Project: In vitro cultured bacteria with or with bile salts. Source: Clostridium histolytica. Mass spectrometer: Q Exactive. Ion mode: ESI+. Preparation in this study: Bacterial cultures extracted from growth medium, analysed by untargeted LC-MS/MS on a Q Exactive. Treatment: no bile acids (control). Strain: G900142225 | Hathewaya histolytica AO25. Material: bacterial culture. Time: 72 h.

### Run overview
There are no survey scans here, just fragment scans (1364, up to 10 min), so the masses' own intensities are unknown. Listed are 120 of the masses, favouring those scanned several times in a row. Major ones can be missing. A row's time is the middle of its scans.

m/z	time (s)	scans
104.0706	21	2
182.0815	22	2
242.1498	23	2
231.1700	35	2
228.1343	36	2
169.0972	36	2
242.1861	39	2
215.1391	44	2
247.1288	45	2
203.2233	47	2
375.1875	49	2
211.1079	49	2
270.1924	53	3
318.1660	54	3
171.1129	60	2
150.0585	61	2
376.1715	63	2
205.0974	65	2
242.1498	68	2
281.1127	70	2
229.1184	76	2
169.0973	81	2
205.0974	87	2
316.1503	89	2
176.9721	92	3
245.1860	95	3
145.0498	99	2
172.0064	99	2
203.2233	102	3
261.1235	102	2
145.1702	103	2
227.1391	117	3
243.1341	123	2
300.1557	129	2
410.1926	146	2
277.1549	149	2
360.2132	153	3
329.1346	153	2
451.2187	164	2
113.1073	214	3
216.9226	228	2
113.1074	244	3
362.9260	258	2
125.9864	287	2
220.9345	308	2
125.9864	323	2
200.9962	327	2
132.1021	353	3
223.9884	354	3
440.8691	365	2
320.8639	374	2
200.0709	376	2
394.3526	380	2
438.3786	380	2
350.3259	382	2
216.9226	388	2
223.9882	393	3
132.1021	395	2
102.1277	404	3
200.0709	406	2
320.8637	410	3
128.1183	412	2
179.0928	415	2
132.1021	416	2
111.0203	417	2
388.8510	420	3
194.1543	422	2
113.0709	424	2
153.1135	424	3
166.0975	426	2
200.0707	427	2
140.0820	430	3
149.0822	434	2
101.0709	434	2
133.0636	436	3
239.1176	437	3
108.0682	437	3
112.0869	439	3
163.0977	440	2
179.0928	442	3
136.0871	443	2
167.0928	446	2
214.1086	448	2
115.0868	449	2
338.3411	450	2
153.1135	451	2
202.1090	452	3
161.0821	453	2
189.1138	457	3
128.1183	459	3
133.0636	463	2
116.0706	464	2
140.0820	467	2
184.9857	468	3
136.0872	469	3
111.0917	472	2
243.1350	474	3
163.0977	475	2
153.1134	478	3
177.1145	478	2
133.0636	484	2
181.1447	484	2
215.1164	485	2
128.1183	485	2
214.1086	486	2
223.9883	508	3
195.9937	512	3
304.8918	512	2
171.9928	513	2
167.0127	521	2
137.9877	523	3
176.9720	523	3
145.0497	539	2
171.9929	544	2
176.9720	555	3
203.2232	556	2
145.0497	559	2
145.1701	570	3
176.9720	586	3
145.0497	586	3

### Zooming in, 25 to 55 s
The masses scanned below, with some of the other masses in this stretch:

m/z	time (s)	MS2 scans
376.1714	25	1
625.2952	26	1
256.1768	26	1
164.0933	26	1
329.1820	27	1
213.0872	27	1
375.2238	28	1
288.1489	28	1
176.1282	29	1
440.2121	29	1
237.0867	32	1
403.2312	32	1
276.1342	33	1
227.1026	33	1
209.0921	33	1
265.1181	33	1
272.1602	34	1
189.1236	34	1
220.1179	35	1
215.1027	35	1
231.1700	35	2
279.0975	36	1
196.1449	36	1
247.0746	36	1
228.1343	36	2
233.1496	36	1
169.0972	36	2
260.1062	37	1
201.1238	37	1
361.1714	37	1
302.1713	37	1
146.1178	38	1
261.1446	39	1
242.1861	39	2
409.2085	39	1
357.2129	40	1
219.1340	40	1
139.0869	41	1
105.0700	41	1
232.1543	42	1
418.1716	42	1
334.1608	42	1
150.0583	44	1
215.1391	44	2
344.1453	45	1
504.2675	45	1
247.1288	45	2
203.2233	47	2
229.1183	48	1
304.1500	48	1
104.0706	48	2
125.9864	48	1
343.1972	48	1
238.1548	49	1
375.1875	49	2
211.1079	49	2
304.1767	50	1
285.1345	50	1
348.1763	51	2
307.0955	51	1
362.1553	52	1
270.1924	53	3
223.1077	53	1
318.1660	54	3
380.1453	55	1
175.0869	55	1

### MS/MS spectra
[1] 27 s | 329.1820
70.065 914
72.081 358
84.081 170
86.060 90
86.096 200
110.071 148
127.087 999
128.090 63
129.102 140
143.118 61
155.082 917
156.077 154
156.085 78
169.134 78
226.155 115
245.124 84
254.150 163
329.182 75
Likely formula C14H24N4O5 ([M+H]+, ion C14H25N4O5+). Estimated probability 0.97.
Peak assignments:
- 70.065 C4H8N+
- 72.081 C4H10N+
- 84.081 C5H10N+
- 86.060 C4H8NO+
- 86.096 C5H12N+
- 110.071 C5H8N3+
- 127.087 C6H11N2O+
- 129.102 C6H13N2O+
- 143.118 C7H15N2O+
- 155.082 C7H11N2O2+
- 156.077 C6H10N3O2+
- 169.134 C9H17N2O+
- 226.155 C11H20N3O2+
- 245.124 C9H17N4O4+ loss of C5H8O
- 254.150 C12H20N3O3+ loss of C2H5NO2
- 329.182 C14H25N4O5+ (precursor)
Structure candidates for C14H24N4O5 [M+H]+, most likely first:
- 0.20 CC(C)C(NC(=O)C1CCCN1C(=O)CN)C(=O)NCC(=O)O (in silico)
- 0.80 none of these

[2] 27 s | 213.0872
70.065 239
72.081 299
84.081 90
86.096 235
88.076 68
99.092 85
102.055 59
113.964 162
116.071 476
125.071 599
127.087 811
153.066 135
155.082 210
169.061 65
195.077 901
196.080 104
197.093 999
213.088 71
Likely formula C9H12N2O4 ([M+H]+, ion C9H13N2O4+). Estimated probability 0.89. Likely class: Carboxylic acids and derivatives.
Peak assignments:
- 70.065 C4H8N+
- 72.081 C4H10N+
- 84.081 C5H10N+
- 88.076 C4H10NO+
- 99.092 C5H11N2+
- 102.055 C4H8NO2+
- 116.071 C5H10NO2+ loss of C4H3NO2
- 125.071 C6H9N2O+ loss of C3H4O3
- 127.087 C6H11N2O+ loss of C3H2O3
- 153.066 C7H9N2O2+ loss of C2H4O2
- 155.082 C7H11N2O2+ loss of C2H2O2
- 169.061 C7H9N2O3+ loss of C2H4O
- 195.077 C9H11N2O3+ loss of H2O
- 213.088 C9H13N2O4+ (precursor)
Structure candidates for C9H12N2O4 [M+H]+, most likely first:
- 0.49 O=C(O)CC1NC(=O)C2CCCN2C1=O
- 0.03 2-(1-cyclobutyl-2,5-dioxoimidazolidin-4-yl)acetic acid, O=C(O)CC1NC(=O)N(C2CCC2)C1=O
- 0.48 none of these

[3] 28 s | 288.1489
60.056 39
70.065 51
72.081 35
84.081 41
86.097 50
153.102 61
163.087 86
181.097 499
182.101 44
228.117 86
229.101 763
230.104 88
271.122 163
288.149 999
Likely formula C11H21N5O2S ([M+H]+, ion C11H22N5O2S+). Estimated probability 0.88.
Peak assignments:
- 70.065 C4H8N+
- 72.081 C4H10N+
- 84.081 C5H10N+
- 86.097 C5H12N+
- 153.102 C8H13N2O+
- 163.087 C9H11N2O+
- 181.097 C9H13N2O2+
- 228.117 C10H18N3OS+ loss of CH4N2O
- 229.101 C10H17N2O2S+ loss of CH5N3
- 271.122 C11H19N4O2S+ loss of NH3
- 288.149 C11H22N5O2S+ (precursor)
Structure candidates for C11H21N5O2S [M+H]+, most likely first:
- 0.20 CSCCC1NC(=O)C(CCCNC(=N)N)NC1=O (in silico)
- 0.80 none of these

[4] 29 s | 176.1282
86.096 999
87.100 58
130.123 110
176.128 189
Composition C8H18NO3+; not identified further. Estimated probability 1.00.
Peak assignments:
- 86.096 C5H12N+ loss of C3H6O3
- 130.123 C7H16NO+ loss of CH2O2
- 176.128 C8H18NO3+ (precursor)

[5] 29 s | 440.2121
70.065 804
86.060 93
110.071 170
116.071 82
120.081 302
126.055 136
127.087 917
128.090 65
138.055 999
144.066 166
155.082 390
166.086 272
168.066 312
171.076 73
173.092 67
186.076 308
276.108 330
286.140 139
Fragments with one fitting formula: 173.092 C7H13N2O3+, 171.076 C7H11N2O3+, 168.066 C8H10NO3+, 155.082 C7H11N2O2+, 144.066 C6H10NO3+, 138.055 C7H8NO2+, 127.087 C6H11N2O+, 126.055 C6H8NO2+, 120.081 C8H10N+, 116.071 C5H10NO2+, 110.071 C5H8N3+, 86.060 C4H8NO+, 70.065 C4H8N+.

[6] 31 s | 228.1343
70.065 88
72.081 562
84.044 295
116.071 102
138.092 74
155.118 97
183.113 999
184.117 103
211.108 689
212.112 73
Likely formula C10H17N3O3 ([M+H]+, ion C10H18N3O3+). Estimated probability 0.91. Likely class: Carboxylic acids and derivatives.
Peak assignments:
- 70.065 C4H8N+
- 72.081 C4H10N+
- 84.044 C4H6NO+
- 116.071 C5H10NO2+
- 138.092 C8H12NO+ loss of C2H6N2O2
- 155.118 C8H15N2O+ loss of C2H3NO2
- 183.113 C9H15N2O2+ loss of CH3NO
- 211.108 C10H15N2O3+ loss of NH3
Structure candidates for C10H17N3O3 [M+H]+, most likely first:
- 0.19 CC(C)C1NC(=O)C(CCC(N)=O)NC1=O (in silico)
- 0.81 none of these

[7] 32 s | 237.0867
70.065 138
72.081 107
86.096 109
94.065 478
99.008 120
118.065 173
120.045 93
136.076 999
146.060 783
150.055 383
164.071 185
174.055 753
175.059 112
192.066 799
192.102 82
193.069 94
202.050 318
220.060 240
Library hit: Formylkynurenine; C11H12N2O4; [M+H]+; NC(CC(=O)c1ccccc1NC=O)C(=O)O.
Peak assignments:
- 70.065 C4H8N+
- 94.065 C6H8N+
- 99.008 C4H3O3+
- 118.065 C8H8N+
- 120.045 C7H6NO+
- 136.076 C8H10NO+
- 146.060 C9H8NO+ loss of C2H5NO3
- 150.055 C8H8NO2+ loss of C3H5NO2
- 164.071 C9H10NO2+ loss of C2H3NO2
- 174.055 C10H8NO2+ loss of CH5NO2
- 192.066 C10H10NO3+ loss of CH3NO
- 202.050 C11H8NO3+ loss of H2O + NH3
- 220.060 C11H10NO4+ loss of NH3

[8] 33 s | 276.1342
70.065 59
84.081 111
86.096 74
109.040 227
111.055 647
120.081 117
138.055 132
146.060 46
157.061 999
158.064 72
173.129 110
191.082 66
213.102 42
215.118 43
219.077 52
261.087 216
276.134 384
Ion formula probably C14H18N3O3+. The call may need more than this one scan. Estimated probability 0.69.
Peak assignments:
- 70.065 C4H8N+
- 84.081 C5H10N+
- 86.096 C5H12N+
- 109.040 C5H5N2O+
- 111.055 C5H7N2O+
- 120.081 C8H10N+
- 138.055 C7H8NO2+
- 146.060 C9H8NO+
- 157.061 C6H9N2O3+
- 191.082 C10H11N2O2+ loss of C4H7NO
- 213.102 C13H13N2O+ loss of CH5NO2
- 215.118 C13H15N2O+ loss of CH3NO2
- 219.077 C11H11N2O3+ loss of C3H7N
- 276.134 C14H18N3O3+ (precursor)

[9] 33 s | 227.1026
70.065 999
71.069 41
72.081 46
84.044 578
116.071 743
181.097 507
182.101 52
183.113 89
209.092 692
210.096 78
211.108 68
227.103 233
C10H14N2O4, seen as [M+H]+. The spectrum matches PyroGlu-Pro, OC(=O)C1CCCN1C(=O)C1CCC(=O)N1 (MSI level 2). Compound class: Carboxylic acids and derivatives.
Peak assignments:
- 70.065 C4H8N+ pyrrolinium (proline/pyrrolidine immonium)
- 72.081 C4H10N+
- 84.044 C4H6NO+
- 116.071 C5H10NO2+
- 181.097 C9H13N2O2+ loss of CH2O2
- 209.092 C10H13N2O3+ loss of H2O
- 227.103 C10H15N2O4+ (precursor)

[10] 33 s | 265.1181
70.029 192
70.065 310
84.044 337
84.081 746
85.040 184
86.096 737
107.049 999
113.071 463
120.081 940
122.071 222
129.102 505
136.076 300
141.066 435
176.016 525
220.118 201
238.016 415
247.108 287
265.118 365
Likely CC(O)C1NC(=O)C(Cc2ccc(O)cc2)NC1=O or a close isomer (C13H16N2O4, [M+H]+). Estimated probability 0.74. Likely class: Carboxylic acids and derivatives.
Peak assignments:
- 70.029 C3H4NO+
- 70.065 C4H8N+
- 84.044 C4H6NO+
- 84.081 C5H10N+
- 85.040 C3H5N2O+
- 86.096 C5H12N+
- 107.049 C7H7O+
- 113.071 C5H9N2O+
- 120.081 C8H10N+
- 129.102 C6H13N2O+
- 136.076 C8H10NO+
- 141.066 C6H9N2O2+
- 247.108 C13H15N2O3+ loss of H2O
- 265.118 C13H17N2O4+ (precursor)

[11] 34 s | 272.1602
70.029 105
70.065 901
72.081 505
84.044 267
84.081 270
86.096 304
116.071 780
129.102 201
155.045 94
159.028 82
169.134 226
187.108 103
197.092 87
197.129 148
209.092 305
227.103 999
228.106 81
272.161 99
Likely formula C12H21N3O4 ([M+H]+, ion C12H22N3O4+). Estimated probability 0.96.
Peak assignments:
- 70.029 C3H4NO+
- 70.065 C4H8N+
- 72.081 C4H10N+
- 84.044 C4H6NO+
- 84.081 C5H10N+
- 86.096 C5H12N+
- 116.071 C5H10NO2+
- 129.102 C6H13N2O+
- 155.045 C6H7N2O3+
- 169.134 C9H17N2O+
- 187.108 C8H15N2O3+ loss of C4H7NO
- 197.092 C9H13N2O3+ loss of C3H9NO
- 197.129 C10H17N2O2+ loss of C2H5NO2
- 209.092 C10H13N2O3+
- 227.103 C10H15N2O4+ loss of C2H7N
- 272.161 C12H22N3O4+ (precursor)

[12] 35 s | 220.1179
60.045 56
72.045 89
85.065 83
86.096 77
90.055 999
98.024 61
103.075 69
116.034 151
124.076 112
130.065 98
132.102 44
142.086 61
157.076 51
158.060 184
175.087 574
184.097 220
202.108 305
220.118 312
pantothenic acid, CC(C)(CO)C(O)C(=O)NCCC(=O)O; C9H17NO5, [M+H]+. No standard was run. Estimated probability 0.95.
Peak assignments:
- 60.045 C2H6NO+
- 72.045 C3H6NO+
- 85.065 C5H9O+
- 86.096 C5H12N+
- 90.055 C3H8NO2+
- 98.024 C4H4NO2+
- 103.075 C5H11O2+
- 116.034 C4H6NO3+
- 124.076 C7H10NO+
- 130.065 C9H8N+
- 132.102 C6H14NO2+ loss of C3H4O3
- 142.086 C7H12NO2+ loss of C2H6O3
- 184.097 C9H14NO3+ loss of 2 H2O
- 202.108 C9H16NO4+ loss of H2O
- 220.118 C9H18NO5+ (precursor)
Structure candidates for C9H17NO5 [M+H]+, most likely first:
- 0.95 pantothenic acid, CC(C)(CO)C(O)C(=O)NCCC(=O)O
- 0.05 none of these

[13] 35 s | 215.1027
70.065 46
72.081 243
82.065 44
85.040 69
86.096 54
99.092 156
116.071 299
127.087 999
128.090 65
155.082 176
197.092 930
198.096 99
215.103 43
Likely formula C9H14N2O4 ([M+H]+, ion C9H15N2O4+). Estimated probability 0.99. Likely class: Carboxylic acids and derivatives.
Peak assignments:
- 70.065 C4H8N+
- 72.081 C4H10N+
- 82.065 C5H8N+
- 85.040 C3H5N2O+
- 86.096 C5H12N+
- 99.092 C5H11N2+
- 116.071 C5H10NO2+ loss of C4H5NO2
- 127.087 C6H11N2O+ loss of C3H4O3
- 155.082 C7H11N2O2+ loss of C2H4O2
- 197.092 C9H13N2O3+ loss of H2O
- 215.103 C9H15N2O4+ (precursor)
Structure candidates for C9H14N2O4 [M+H]+, most likely first:
- 0.10 Cairomycin A, CC(C)C1NC(=O)C(CC(=O)O)NC1=O
- 0.90 none of these

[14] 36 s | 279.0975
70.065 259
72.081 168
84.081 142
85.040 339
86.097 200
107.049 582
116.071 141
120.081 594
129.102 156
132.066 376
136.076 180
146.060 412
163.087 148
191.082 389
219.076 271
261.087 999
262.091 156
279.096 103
Likely formula C13H14N2O5 ([M+H]+, ion C13H15N2O5+). Estimated probability 0.94.
Peak assignments:
- 70.065 C4H8N+
- 72.081 C4H10N+
- 84.081 C5H10N+
- 85.040 C3H5N2O+
- 107.049 C7H7O+
- 116.071 C5H10NO2+
- 120.081 C8H10N+
- 132.066 C5H10NO3+
- 136.076 C8H10NO+
- 146.060 C9H8NO+
- 163.087 C9H11N2O+
- 191.082 C10H11N2O2+ loss of C3H4O3
- 219.076 C11H11N2O3+ loss of C2H4O2
- 261.087 C13H13N2O4+ loss of H2O
- 279.096 C13H15N2O5+ (precursor)
Structure candidates for C13H14N2O5 [M+H]+, most likely first:
- 0.19 O=C(O)CC1NC(=O)C(Cc2ccc(O)cc2)NC1=O (in silico)
- 0.81 none of these

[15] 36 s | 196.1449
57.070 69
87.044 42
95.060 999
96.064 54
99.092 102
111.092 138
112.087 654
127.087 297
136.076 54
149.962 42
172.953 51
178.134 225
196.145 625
Likely formula C10H17N3O ([M+H]+, ion C10H18N3O+). Estimated probability 0.95. Likely class: Fatty Acyls.
Peak assignments:
- 57.070 C4H9+
- 95.060 C5H7N2+
- 99.092 C5H11N2+ loss of C5H7NO
- 111.092 C6H11N2+ loss of C4H7NO
- 112.087 C5H10N3+ loss of C5H8O
- 127.087 C6H11N2O+ loss of C4H7N
- 136.076 C8H10NO+ loss of C2H8N2
- 178.134 C10H16N3+ loss of H2O
- 196.145 C10H18N3O+ (precursor)

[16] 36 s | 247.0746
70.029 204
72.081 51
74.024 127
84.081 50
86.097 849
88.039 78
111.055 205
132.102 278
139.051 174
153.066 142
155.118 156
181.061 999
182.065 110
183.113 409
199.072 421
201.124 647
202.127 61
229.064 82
Likely formula C9H14N2O4S ([M+H]+, ion C9H15N2O4S+). Estimated probability 0.83.
Peak assignments:
- 70.029 C3H4NO+
- 72.081 C4H10N+
- 74.024 C2H4NO2+
- 84.081 C5H10N+
- 86.097 C5H12N+
- 88.039 C3H6NO2+
- 111.055 C5H7N2O+
- 132.102 C6H14NO2+
- 139.051 C6H7N2O2+
- 153.066 C7H9N2O2+ loss of C2H6O2S
- 155.118 C8H15N2O+ loss of CO3S
- 181.061 C8H9N2O3+
- 183.113 C9H15N2O2+ loss of O2S
- 199.072 C8H11N2O4+ loss of CH4S
- 229.064 C9H13N2O3S+ loss of H2O
Structure candidates, most likely first:
- 0.15 CSCCC1NC(=O)C(CC(=O)O)NC1=O as [M+H]+ (in silico)
- 0.04 Asp-Met, CSCCC(NC(=O)C(N)CC(=O)O)C(=O)O as [M+H-H2O]+
- 0.81 none of these

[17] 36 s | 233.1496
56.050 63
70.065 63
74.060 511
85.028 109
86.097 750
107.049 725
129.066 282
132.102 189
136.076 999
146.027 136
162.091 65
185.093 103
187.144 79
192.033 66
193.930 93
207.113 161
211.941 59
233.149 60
Likely formula C10H20N2O4 ([M+H]+, ion C10H21N2O4+). Estimated probability 0.99. Likely class: Carboxylic acids and derivatives.
Peak assignments:
- 56.050 C3H6N+
- 70.065 C4H8N+
- 74.060 C3H8NO+
- 85.028 C4H5O2+
- 86.097 C5H12N+
- 107.049 C7H7O+
- 129.066 C5H9N2O2+
- 132.102 C6H14NO2+
- 136.076 C8H10NO+
- 162.091 C10H12NO+
- 185.093 C8H13N2O3+
- 187.144 C9H19N2O2+ loss of CH2O2
- 233.149 C10H21N2O4+ (precursor)
Structure candidates for C10H20N2O4 [M+H]+, most likely first:
- 0.06 Threonylleucine, CC(C)CC(NC(=O)C(N)C(C)O)C(=O)O
- 0.05 Thr-Ile, CCC(C)C(NC(=O)C(N)C(C)O)C(=O)O
- 0.89 none of these

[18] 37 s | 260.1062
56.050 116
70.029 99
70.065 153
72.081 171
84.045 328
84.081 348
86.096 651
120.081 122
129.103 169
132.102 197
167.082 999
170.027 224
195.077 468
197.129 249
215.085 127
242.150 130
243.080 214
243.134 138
Likely formula C10H17N3O3S ([M+H]+, ion C10H18N3O3S+). Estimated probability 0.83.
Peak assignments:
- 56.050 C3H6N+
- 70.029 C3H4NO+
- 70.065 C4H8N+
- 72.081 C4H10N+
- 84.045 C4H6NO+
- 84.081 C5H10N+
- 86.096 C5H12N+
- 120.081 C8H10N+
- 129.103 C6H13N2O+
- 132.102 C6H14NO2+
- 167.082 C8H11N2O2+ loss of C2H7NOS
- 170.027 C7H8NO2S+ loss of C3H10N2O
- 195.077 C9H11N2O3+
- 197.129 C10H17N2O2+ loss of HNOS
- 215.085 C9H15N2O2S+ loss of CH3NO
- 243.080 C10H15N2O3S+ loss of NH3
Structure candidates for C10H17N3O3S [M+H]+, most likely first:
- 0.20 CSCCC1NC(=O)C(CCC(N)=O)NC1=O (in silico)
- 0.80 none of these

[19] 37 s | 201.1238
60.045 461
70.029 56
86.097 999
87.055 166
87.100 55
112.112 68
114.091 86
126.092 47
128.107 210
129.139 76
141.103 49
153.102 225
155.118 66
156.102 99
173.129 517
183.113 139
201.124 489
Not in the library, but it fragments like Ser-Ile (CCC(C)C(NC(=O)C(N)CO)C(=O)O) offset by -18.0106 = -H2O. 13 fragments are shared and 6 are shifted. Ion formula C9H17N2O3+. The scaffold is a hypothesis.
Peak assignments:
- 60.045 C2H6NO+
- 70.029 C3H4NO+
- 86.097 C5H12N+
- 87.055 C3H7N2O+
- 114.091 C6H12NO+ loss of C3H5NO2
- 126.092 C7H12NO+ loss of C2H5NO2
- 128.107 C7H14NO+ loss of C2H3NO2
- 155.118 C8H15N2O+ loss of CH2O2
- 173.129 C8H17N2O2+ loss of CO
- 183.113 C9H15N2O2+ loss of H2O
- 201.124 C9H17N2O3+ (precursor)

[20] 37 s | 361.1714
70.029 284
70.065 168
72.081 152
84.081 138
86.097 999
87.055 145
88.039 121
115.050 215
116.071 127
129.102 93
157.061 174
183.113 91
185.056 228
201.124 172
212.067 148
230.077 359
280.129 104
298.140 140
Likely formula C14H24N4O7 ([M+H]+, ion C14H25N4O7+). Estimated probability 0.96.
Peak assignments:
- 70.029 C3H4NO+
- 70.065 C4H8N+
- 72.081 C4H10N+
- 84.081 C5H10N+
- 86.097 C5H12N+
- 87.055 C3H7N2O+
- 88.039 C3H6NO2+
- 115.050 C4H7N2O2+
- 116.071 C5H10NO2+
- 129.102 C6H13N2O+
- 157.061 C6H9N2O3+
- 183.113 C9H15N2O2+
- 185.056 C7H9N2O4+
- 201.124 C9H17N2O3+
- 212.067 C8H10N3O4+
- 230.077 C8H12N3O5+
- 280.129 C13H18N3O4+
- 298.140 C13H20N3O5+ loss of CH5NO2

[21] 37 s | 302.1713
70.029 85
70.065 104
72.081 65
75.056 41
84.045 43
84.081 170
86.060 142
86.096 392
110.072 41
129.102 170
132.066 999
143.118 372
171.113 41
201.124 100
Likely formula C13H23N3O5 ([M+H]+, ion C13H24N3O5+). Estimated probability 0.93. Likely class: Carboxylic acids and derivatives.
Peak assignments:
- 70.029 C3H4NO+
- 70.065 C4H8N+
- 72.081 C4H10N+
- 75.056 C2H7N2O+
- 84.045 C4H6NO+
- 84.081 C5H10N+
- 86.060 C4H8NO+
- 86.096 C5H12N+
- 110.072 C5H8N3+
- 129.102 C6H13N2O+
- 132.066 C5H10NO3+
- 143.118 C7H15N2O+
- 171.113 C8H15N2O2+
- 201.124 C9H17N2O3+
Structure candidates for C13H23N3O5 [M+H]+, most likely first:
- 0.26 CC(C)CC(NC(=O)CN)C(=O)N1CC(O)CC1C(=O)O
- 0.06 CCC(C)C(NC(=O)CN)C(=O)N1CC(O)CC1C(=O)O (in silico)
- 0.68 none of these

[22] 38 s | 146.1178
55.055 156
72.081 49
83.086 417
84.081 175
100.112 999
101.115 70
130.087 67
Composition C7H16NO2+; not identified further. Estimated probability 1.00. Likely class: Carboxylic acids and derivatives.
Peak assignments:
- 55.055 C4H7+ loss of C3H9NO2
- 72.081 C4H10N+ loss of C3H6O2
- 83.086 C6H11+ loss of CH5NO2
- 84.081 C5H10N+ loss of C2H6O2
- 100.112 C6H14N+ loss of CH2O2
- 130.087 C6H12NO2+ loss of CH4

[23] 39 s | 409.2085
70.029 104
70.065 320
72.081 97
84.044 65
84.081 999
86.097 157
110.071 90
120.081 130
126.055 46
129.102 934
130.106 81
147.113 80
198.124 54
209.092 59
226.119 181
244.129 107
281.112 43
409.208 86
Likely Asp-Lys-Phe, NCCCCC(NC(=O)C(N)CC(=O)O)C(=O)NC(Cc1ccccc1)C(=O)O or a close isomer (C19H28N4O6, [M+H]+). Estimated probability 0.75. Likely class: Polypeptides.
Peak assignments:
- 70.029 C3H4NO+
- 70.065 C4H8N+
- 72.081 C4H10N+
- 84.044 C4H6NO+
- 84.081 C5H10N+
- 86.097 C5H12N+
- 110.071 C5H8N3+
- 120.081 C8H10N+
- 126.055 C6H8NO2+
- 129.102 C6H13N2O+
- 147.113 C6H15N2O2+
- 198.124 C9H16N3O2+
- 209.092 C10H13N2O3+
- 226.119 C10H16N3O3+
- 244.129 C10H18N3O4+
- 281.112 C13H17N2O5+
- 409.208 C19H29N4O6+ (precursor)

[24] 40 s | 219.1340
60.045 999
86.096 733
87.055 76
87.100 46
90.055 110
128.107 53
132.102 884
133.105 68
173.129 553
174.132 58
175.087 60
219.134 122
C9H18N2O4, seen as [M+H]+. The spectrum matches Serylleucine, CC(C)CC(NC(=O)C(N)CO)C(=O)O (MSI level 2). No standard was run, so an isomer is possible.
Peak assignments:
- 60.045 C2H6NO+
- 86.096 C5H12N+
- 87.055 C3H7N2O+
- 90.055 C3H8NO2+
- 128.107 C7H14NO+ loss of C2H5NO3
- 132.102 C6H14NO2+ loss of C3H5NO2
- 173.129 C8H17N2O2+ loss of CH2O2
- 219.134 C9H19N2O4+ (precursor)

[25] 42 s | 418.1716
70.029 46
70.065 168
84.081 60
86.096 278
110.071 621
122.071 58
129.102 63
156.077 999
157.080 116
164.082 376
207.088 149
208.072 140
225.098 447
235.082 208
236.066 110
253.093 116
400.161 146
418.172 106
Tentatively NC(CC(=O)O)C(=O)NC(Cc1cnc[nH]1)C(=O)NC(Cc1ccccc1)C(=O)O or a related isomer (C19H23N5O6, [M+H]+). Estimated probability 0.52.
Peak assignments:
- 70.029 C3H4NO+
- 70.065 C4H8N+
- 84.081 C5H10N+
- 86.096 C5H12N+
- 110.071 C5H8N3+
- 122.071 C6H8N3+
- 129.102 C6H13N2O+
- 156.077 C6H10N3O2+
- 164.082 C8H10N3O+
- 207.088 C9H11N4O2+
- 208.072 C9H10N3O3+
- 225.098 C9H13N4O3+
- 235.082 C10H11N4O3+
- 236.066 C10H10N3O4+
- 253.093 C10H13N4O4+
- 400.161 C19H22N5O5+ loss of H2O
- 418.172 C19H24N5O6+ (precursor)
Structure candidates for C19H23N5O6 [M+H]+, most likely first:
- 0.26 NC(CC(=O)O)C(=O)NC(Cc1cnc[nH]1)C(=O)NC(Cc1ccccc1)C(=O)O
- 0.74 none of these

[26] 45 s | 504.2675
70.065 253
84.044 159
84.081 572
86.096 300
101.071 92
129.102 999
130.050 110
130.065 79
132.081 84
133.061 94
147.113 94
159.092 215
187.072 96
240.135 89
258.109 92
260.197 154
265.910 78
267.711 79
Ion formula probably C21H38N5O9+. This ion alone may not settle the call. Estimated probability 0.60.
Peak assignments:
- 70.065 C4H8N+
- 84.044 C4H6NO+
- 84.081 C5H10N+
- 86.096 C5H12N+
- 101.071 C4H9N2O+
- 129.102 C6H13N2O+
- 130.050 C5H8NO3+
- 130.065 C9H8N+
- 132.081 C9H10N+
- 133.061 C4H9N2O3+
- 147.113 C6H15N2O2+
- 159.092 C10H11N2+
- 187.072 C7H11N2O4+
- 240.135 C11H18N3O3+
- 258.109 C10H16N3O5+
- 260.197 C12H26N3O3+

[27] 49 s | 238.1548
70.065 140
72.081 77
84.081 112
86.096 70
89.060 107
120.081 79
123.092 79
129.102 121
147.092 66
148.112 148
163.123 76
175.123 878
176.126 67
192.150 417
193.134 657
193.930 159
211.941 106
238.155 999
Ion formula probably C12H20N3O2+. Estimated probability 0.80. Likely class: Carboxylic acids and derivatives.
Peak assignments:
- 70.065 C4H8N+
- 72.081 C4H10N+
- 84.081 C5H10N+
- 86.096 C5H12N+
- 120.081 C8H10N+
- 123.092 C7H11N2+
- 129.102 C6H13N2O+
- 147.092 C9H11N2+ loss of C3H9NO2
- 148.112 C10H14N+ loss of C2H6N2O2
- 163.123 C10H15N2+ loss of C2H5NO2
- 175.123 C11H15N2+ loss of CH5NO2
- 192.150 C11H18N3+ loss of CH2O2
- 193.134 C11H17N2O+ loss of CH3NO
- 238.155 C12H20N3O2+ (precursor)

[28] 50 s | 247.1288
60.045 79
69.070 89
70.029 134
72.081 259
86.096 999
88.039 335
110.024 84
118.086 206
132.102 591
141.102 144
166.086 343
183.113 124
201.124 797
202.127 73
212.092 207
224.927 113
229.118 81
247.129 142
Likely formula C10H18N2O5 ([M+H]+, ion C10H19N2O5+). Estimated probability 0.92.
Peak assignments:
- 60.045 C2H6NO+
- 69.070 C5H9+
- 70.029 C3H4NO+
- 72.081 C4H10N+
- 86.096 C5H12N+
- 88.039 C3H6NO2+
- 110.024 C5H4NO2+
- 118.086 C5H12NO2+
- 132.102 C6H14NO2+
- 141.102 C7H13N2O+
- 166.086 C9H12NO2+
- 183.113 C9H15N2O2+ loss of CH2O2 + H2O
- 201.124 C9H17N2O3+ loss of CH2O2
- 212.092 C10H14NO4+ loss of H2O + NH3
- 229.118 C10H17N2O4+ loss of H2O
- 247.129 C10H19N2O5+ (precursor)
Structure candidates for C10H18N2O5 [M+H]+, most likely first:
- 0.43 beta-Aspartylleucine, CC(C)CC(NC(=O)CC(N)C(=O)O)C(=O)O
- 0.03 Asp-Ile, CCC(C)C(NC(=O)C(N)CC(=O)O)C(=O)O
- 0.54 none of these

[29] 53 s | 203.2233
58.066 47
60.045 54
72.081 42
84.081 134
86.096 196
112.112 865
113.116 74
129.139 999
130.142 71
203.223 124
[M+H]+, C10H26N4, NCCCNCCCCNCCCN, Spermine [level 2]. Class: Organonitrogen compounds.
Peak assignments:
- 58.066 C3H8N+
- 72.081 C4H10N+
- 84.081 C5H10N+
- 129.139 C7H17N2+ loss of C3H10N2
- 203.223 C10H27N4+ (precursor)

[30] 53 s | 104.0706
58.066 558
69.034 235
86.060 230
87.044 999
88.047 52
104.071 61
Likely formula C4H9NO2 ([M+H]+, ion C4H10NO2+). Estimated probability 0.99.
Peak assignments:
- 58.066 C3H8N+ loss of CH2O2
- 69.034 C4H5O+ loss of H2O + NH3
- 86.060 C4H8NO+ loss of H2O
- 87.044 C4H7O2+ loss of NH3
- 104.071 C4H10NO2+ (precursor)
Structure candidates for C4H9NO2 [M+H]+, most likely first:
- 0.19 gamma-Aminobutyric acid, NCCCC(=O)O
- 0.81 none of these

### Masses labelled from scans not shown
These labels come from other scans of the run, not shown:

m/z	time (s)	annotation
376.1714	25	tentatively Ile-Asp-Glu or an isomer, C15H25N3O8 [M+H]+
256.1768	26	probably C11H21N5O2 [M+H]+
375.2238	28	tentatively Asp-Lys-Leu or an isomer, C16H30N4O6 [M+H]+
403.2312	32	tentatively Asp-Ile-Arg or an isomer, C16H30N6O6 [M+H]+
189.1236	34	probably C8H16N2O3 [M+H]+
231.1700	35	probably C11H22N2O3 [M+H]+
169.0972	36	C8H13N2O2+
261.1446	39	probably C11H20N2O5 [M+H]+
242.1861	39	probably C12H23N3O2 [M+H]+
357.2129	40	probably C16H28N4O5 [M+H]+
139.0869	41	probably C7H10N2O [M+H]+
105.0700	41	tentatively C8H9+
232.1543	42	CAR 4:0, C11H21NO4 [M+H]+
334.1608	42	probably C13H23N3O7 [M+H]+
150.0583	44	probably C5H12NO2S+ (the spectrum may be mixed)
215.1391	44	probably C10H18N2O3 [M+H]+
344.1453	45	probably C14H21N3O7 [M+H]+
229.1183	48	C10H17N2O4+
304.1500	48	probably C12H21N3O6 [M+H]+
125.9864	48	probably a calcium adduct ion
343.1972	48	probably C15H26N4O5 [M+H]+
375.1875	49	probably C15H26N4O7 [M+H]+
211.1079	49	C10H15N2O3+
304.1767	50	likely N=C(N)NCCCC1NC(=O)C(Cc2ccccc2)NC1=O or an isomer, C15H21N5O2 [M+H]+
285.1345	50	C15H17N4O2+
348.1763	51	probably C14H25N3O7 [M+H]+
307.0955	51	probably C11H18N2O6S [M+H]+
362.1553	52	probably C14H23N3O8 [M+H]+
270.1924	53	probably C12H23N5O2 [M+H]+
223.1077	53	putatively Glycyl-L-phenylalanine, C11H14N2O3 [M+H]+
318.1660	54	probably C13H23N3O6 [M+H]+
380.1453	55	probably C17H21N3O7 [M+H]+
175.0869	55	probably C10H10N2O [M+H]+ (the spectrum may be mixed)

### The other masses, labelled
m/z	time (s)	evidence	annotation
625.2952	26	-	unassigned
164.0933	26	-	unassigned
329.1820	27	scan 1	probably C14H24N4O5 [M+H]+
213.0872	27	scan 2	probably C9H12N2O4 [M+H]+
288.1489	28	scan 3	probably C11H21N5O2S [M+H]+
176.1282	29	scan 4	C8H18NO3+
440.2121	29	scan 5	unassigned
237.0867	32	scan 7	putatively Formylkynurenine, C11H12N2O4 [M+H]+
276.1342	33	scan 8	tentatively C14H18N3O3+
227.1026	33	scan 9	putatively PyroGlu-Pro, C10H14N2O4 [M+H]+
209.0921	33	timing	probably [M+H-H2O]+ of the molecule that gives 227.1026 (putatively PyroGlu-Pro)
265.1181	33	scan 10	likely CC(O)C1NC(=O)C(Cc2ccc(O)cc2)NC1=O or an isomer, C13H16N2O4 [M+H]+
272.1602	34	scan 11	probably C12H21N3O4 [M+H]+
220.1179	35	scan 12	pantothenic acid, C9H17NO5 [M+H]+
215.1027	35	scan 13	probably C9H14N2O4 [M+H]+
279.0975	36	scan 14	probably C13H14N2O5 [M+H]+
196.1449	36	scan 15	probably C10H17N3O [M+H]+
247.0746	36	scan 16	probably C9H14N2O4S [M+H]+
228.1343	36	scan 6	probably C10H17N3O3 [M+H]+
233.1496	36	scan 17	probably C10H20N2O4 [M+H]+
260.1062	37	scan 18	probably C10H17N3O3S [M+H]+
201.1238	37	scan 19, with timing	probably [M+H-H2O]+ of the molecule that gives 219.1340 (putatively Serylleucine or an isomer)
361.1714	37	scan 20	probably C14H24N4O7 [M+H]+
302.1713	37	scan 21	probably C13H23N3O5 [M+H]+
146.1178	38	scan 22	C7H16NO2+
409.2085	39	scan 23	likely Asp-Lys-Phe or an isomer, C19H28N4O6 [M+H]+
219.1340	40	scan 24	putatively Serylleucine or an isomer, C9H18N2O4 [M+H]+
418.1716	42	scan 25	tentatively NC(CC(=O)O)C(=O)NC(Cc1cnc[nH]1)C(=O)NC(Cc1ccccc1)C(=O)O or an isomer, C19H23N5O6 [M+H]+
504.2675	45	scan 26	tentatively C21H38N5O9+
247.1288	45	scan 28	probably C10H18N2O5 [M+H]+
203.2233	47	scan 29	putatively Spermine, C10H26N4 [M+H]+
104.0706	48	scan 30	probably C4H9NO2 [M+H]+
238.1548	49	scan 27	tentatively C12H20N3O2+

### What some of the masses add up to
- At 33 s, 2 masses probably come from one molecule, putatively PyroGlu-Pro (C10H14N2O4): 227.1026 [M+H]+ and 209.0921 [M+H-H2O]+.
- At 40 s, 2 masses probably come from one molecule, putatively Serylleucine or an isomer (C9H18N2O4): 219.1340 [M+H]+ and 201.1238 [M+H-H2O]+.